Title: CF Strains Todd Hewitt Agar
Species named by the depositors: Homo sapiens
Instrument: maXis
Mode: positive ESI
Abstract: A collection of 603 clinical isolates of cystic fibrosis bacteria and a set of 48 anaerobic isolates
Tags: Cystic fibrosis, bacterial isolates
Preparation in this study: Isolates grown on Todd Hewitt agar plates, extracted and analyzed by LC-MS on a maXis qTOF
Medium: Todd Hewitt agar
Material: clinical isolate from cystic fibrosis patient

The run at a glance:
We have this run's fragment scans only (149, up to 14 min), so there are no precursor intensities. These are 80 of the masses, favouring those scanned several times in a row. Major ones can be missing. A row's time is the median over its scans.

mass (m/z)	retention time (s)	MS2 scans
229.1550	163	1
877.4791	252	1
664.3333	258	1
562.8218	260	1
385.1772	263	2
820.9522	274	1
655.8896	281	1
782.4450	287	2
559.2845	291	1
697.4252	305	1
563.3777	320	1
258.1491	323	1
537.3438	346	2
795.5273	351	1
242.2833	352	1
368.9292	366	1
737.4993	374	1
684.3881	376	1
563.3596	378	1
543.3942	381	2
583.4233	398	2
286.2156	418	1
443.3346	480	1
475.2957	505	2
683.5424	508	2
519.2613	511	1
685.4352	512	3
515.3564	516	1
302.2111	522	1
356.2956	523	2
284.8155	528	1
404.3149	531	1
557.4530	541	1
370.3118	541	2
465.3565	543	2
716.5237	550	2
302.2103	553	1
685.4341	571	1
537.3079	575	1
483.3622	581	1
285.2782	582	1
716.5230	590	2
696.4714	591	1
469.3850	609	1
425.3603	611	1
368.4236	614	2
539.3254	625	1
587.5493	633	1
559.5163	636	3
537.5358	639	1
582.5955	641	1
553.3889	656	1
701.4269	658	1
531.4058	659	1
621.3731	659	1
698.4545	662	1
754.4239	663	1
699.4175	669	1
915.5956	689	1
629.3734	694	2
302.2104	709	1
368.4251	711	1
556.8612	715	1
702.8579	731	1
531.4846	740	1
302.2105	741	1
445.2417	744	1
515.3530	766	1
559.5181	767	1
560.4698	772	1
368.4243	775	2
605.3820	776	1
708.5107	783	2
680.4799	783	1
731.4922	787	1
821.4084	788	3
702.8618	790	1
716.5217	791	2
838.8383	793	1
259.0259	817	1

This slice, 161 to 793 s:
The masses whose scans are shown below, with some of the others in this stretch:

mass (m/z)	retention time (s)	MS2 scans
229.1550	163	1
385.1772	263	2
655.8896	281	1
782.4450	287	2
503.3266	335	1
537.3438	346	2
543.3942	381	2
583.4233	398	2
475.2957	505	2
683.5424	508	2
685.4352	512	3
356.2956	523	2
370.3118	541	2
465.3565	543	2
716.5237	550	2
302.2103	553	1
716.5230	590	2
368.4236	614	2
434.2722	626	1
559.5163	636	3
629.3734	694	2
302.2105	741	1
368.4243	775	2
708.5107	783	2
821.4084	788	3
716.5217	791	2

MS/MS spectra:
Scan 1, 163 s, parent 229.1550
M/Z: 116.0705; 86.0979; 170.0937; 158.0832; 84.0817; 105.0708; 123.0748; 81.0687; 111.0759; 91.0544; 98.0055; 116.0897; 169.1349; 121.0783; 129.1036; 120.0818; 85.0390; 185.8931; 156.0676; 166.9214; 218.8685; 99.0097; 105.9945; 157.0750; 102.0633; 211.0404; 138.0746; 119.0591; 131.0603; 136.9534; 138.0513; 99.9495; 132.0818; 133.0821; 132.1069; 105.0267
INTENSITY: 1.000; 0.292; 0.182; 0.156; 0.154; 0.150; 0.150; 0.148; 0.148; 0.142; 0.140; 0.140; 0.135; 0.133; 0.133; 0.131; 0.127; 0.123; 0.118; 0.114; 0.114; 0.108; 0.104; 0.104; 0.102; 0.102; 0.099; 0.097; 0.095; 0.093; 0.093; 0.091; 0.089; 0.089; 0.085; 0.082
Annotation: Low-mass fragments fit 116.0705 C5H10NO2+, 91.0544 C7H7+, 85.0390 C3H5N2O+, 84.0817 C5H10N+. Often a marker: 84.0817 (lysine or pipecolate immonium); isomers are possible. Ranked ion formulas (unconfirmed): C11H21N2O3+, score 0.20.

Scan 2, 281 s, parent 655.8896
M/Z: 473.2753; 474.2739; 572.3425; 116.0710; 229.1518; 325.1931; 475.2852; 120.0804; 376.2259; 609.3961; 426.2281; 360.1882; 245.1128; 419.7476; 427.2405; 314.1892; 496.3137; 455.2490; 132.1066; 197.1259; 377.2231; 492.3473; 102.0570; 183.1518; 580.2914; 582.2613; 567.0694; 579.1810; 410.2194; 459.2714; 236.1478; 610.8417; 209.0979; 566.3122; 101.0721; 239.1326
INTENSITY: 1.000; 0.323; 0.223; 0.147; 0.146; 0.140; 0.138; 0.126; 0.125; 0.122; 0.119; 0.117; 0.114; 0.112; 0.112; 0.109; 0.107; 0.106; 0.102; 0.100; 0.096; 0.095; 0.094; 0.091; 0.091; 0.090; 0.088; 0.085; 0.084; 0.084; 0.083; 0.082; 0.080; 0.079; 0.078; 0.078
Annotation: Low-mass fragments fit 120.0804 C8H10N+, 116.0710 C5H10NO2+.

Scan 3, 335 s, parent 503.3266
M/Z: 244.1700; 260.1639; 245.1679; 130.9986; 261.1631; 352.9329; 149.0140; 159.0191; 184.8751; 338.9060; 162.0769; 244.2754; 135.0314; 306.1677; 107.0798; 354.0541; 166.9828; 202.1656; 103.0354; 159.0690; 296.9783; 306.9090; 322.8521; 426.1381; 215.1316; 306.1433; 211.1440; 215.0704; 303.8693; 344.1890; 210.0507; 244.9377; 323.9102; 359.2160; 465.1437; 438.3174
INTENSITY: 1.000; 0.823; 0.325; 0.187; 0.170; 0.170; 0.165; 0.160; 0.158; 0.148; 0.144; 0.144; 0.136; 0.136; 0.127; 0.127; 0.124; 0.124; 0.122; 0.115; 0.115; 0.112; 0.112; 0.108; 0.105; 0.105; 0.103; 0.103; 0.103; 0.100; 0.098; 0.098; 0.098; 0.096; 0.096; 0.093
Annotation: Low-mass fragments fit 107.0798 C3H11N2O2+.

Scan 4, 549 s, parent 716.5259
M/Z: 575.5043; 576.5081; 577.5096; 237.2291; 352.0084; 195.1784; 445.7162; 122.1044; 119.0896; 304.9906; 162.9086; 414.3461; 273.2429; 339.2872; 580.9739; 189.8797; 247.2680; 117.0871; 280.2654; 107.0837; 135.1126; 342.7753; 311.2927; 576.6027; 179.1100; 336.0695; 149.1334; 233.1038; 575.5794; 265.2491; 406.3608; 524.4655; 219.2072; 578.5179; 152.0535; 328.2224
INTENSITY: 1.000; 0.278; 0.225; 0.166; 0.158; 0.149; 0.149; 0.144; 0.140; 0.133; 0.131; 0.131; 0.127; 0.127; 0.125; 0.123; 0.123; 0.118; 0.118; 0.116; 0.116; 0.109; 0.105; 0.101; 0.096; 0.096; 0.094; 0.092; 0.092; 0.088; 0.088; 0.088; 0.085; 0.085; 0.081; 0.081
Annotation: PE 34:2, C39H74NO8P, [M+H]+; phosphatidylethanolamine by its class-specific fragments.
Annotated peaks: m/z 273.2429 C16H33O3+; m/z 311.2927 C20H39O2+; m/z 328.2224 C14H35NO5P+; m/z 339.2872 C21H39O3+; m/z 524.4655 C32H62NO4+ (C7H13O4P lost); m/z 575.5043 C37H67O4+ (C2H8NO4P lost)

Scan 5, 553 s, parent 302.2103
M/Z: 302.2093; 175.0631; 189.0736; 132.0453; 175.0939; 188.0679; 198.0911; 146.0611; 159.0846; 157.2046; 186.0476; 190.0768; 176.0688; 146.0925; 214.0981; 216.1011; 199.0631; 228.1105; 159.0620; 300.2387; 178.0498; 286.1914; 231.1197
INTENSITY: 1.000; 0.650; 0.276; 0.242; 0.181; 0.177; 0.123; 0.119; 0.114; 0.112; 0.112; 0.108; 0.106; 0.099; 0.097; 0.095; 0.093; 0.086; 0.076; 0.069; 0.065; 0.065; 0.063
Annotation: C19H28NO2+; most likely C19H27NO2 as [M+H]+. No structure assigned.

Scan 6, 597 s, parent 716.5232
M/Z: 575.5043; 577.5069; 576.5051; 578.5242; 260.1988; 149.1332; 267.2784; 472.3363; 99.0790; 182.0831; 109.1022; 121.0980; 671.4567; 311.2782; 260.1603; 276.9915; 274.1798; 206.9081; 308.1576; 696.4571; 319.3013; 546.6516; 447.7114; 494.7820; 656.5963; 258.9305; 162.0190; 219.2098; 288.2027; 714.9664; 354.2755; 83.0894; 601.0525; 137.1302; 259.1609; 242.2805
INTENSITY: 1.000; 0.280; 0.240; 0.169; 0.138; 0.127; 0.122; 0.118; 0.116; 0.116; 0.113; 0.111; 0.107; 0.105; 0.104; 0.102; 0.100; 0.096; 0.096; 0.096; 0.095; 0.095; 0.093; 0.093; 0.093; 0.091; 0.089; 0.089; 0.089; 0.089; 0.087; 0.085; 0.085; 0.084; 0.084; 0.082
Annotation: PE 34:2, C39H74NO8P, [M+H]+; phosphatidylethanolamine by its class-specific fragments.
Annotated peaks: m/z 99.0790 C6H11O+; m/z 149.1332 C11H17+; m/z 219.2098 C16H27+; m/z 260.1988 C17H26NO+; m/z 274.1798 C17H24NO2+; m/z 472.3363 C22H51NO7P+; m/z 575.5043 C37H67O4+ (C2H8NO4P lost); m/z 671.4567 C37H68O8P+ (C2H7N lost)

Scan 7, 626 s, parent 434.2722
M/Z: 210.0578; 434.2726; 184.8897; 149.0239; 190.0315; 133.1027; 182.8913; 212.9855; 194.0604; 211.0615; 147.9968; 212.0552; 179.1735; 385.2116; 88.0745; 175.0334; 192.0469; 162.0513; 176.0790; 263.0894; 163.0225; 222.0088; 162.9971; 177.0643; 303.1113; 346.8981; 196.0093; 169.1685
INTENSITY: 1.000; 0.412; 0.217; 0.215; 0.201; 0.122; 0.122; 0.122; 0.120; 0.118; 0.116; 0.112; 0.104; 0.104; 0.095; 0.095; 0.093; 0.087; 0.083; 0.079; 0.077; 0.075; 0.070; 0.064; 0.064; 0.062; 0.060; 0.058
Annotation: Low-mass fragments fit 169.1685 C10H21N2+, 88.0745 C4H10NO+.

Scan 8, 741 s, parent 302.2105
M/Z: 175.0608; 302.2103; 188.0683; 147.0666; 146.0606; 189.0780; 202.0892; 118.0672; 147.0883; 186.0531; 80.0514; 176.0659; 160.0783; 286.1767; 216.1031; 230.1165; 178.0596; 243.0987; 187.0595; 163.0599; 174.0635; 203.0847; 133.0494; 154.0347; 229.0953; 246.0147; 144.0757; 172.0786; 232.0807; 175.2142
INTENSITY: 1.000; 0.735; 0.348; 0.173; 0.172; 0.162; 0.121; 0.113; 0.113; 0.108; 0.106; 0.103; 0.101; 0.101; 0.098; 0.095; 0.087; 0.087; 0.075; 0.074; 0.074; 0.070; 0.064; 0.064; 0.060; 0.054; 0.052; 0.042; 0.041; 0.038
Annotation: C19H28NO2+; most likely C19H27NO2 as [M+H]+. No structure assigned.
Annotated peaks: m/z 146.0606 C9H8NO+ (C10H20O lost); m/z 230.1165 C14H16NO2+ (C5H12 lost); m/z 302.2103 C19H28NO2+ precursor

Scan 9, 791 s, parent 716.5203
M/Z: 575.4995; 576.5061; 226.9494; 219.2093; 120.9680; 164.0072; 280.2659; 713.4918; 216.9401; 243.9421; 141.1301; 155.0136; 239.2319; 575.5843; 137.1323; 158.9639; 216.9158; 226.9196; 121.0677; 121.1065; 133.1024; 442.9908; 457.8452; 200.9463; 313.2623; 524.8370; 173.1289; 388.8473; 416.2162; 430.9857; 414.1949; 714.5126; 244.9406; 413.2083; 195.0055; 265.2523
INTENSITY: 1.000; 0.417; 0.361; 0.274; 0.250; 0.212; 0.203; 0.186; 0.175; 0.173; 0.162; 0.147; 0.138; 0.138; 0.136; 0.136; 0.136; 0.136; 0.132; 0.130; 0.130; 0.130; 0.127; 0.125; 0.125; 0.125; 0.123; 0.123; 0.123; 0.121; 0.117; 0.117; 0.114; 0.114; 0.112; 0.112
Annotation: PE 34:2, C39H74NO8P, [M+H]+; phosphatidylethanolamine by its class-specific fragments.
Annotated peaks: m/z 120.9680 C2H2O4P+; m/z 137.1323 C10H17+; m/z 219.2093 C16H27+; m/z 265.2523 C18H33O+; m/z 416.2162 C20H35NO6P+; m/z 575.4995 C37H67O4+ (C2H8NO4P lost); m/z 576.5061 C33H71NO4P+ (C6H4O4 lost)

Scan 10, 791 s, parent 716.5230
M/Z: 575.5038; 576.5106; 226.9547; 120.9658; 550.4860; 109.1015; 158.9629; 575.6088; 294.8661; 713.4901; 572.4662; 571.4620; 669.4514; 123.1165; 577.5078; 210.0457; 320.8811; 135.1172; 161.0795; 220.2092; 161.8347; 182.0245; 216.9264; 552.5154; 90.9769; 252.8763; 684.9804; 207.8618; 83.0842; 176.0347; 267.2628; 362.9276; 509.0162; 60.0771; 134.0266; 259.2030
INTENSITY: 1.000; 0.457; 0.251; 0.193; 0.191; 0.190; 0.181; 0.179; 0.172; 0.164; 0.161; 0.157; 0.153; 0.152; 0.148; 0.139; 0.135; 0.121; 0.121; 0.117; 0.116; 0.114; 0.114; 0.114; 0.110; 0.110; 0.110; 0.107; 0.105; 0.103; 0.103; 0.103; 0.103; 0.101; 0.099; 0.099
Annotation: Fragments are those of a phosphatidylethanolamine. Mass fits PE 34:2, C39H74NO8P, as [M+H]+.
Annotated peaks: m/z 83.0842 C6H11+; m/z 109.1015 C8H13+; m/z 123.1165 C9H15+; m/z 135.1172 C10H15+; m/z 161.0795 C7H13O4+; m/z 176.0347 C9H6NO3+; m/z 259.2030 C18H27O+; m/z 552.5154 C38H66NO+; m/z 572.4662 C36H62NO4+; m/z 575.5038 C37H67O4+ (C2H8NO4P lost); m/z 576.5106 C33H71NO4P+ (C6H4O4 lost)

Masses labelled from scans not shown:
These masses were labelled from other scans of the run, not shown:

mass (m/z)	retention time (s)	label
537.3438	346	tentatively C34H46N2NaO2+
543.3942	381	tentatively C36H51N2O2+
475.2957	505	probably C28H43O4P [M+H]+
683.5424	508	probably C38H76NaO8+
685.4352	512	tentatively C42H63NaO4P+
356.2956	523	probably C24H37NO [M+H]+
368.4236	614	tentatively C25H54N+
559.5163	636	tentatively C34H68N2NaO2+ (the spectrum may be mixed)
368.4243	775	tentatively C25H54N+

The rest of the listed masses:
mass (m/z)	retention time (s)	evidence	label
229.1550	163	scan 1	no label
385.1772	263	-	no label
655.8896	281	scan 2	no label
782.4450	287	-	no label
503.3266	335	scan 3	no label
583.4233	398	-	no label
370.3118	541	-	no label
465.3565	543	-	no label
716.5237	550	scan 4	PE 34:2, C39H74NO8P [M+H]+
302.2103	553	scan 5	probably C19H27NO2 [M+H]+
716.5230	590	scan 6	PE 34:2, C39H74NO8P [M+H]+
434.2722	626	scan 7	no label
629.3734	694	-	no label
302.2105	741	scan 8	probably C19H27NO2 [M+H]+
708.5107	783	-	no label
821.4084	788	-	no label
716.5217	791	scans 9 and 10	PE 34:2, C39H74NO8P [M+H]+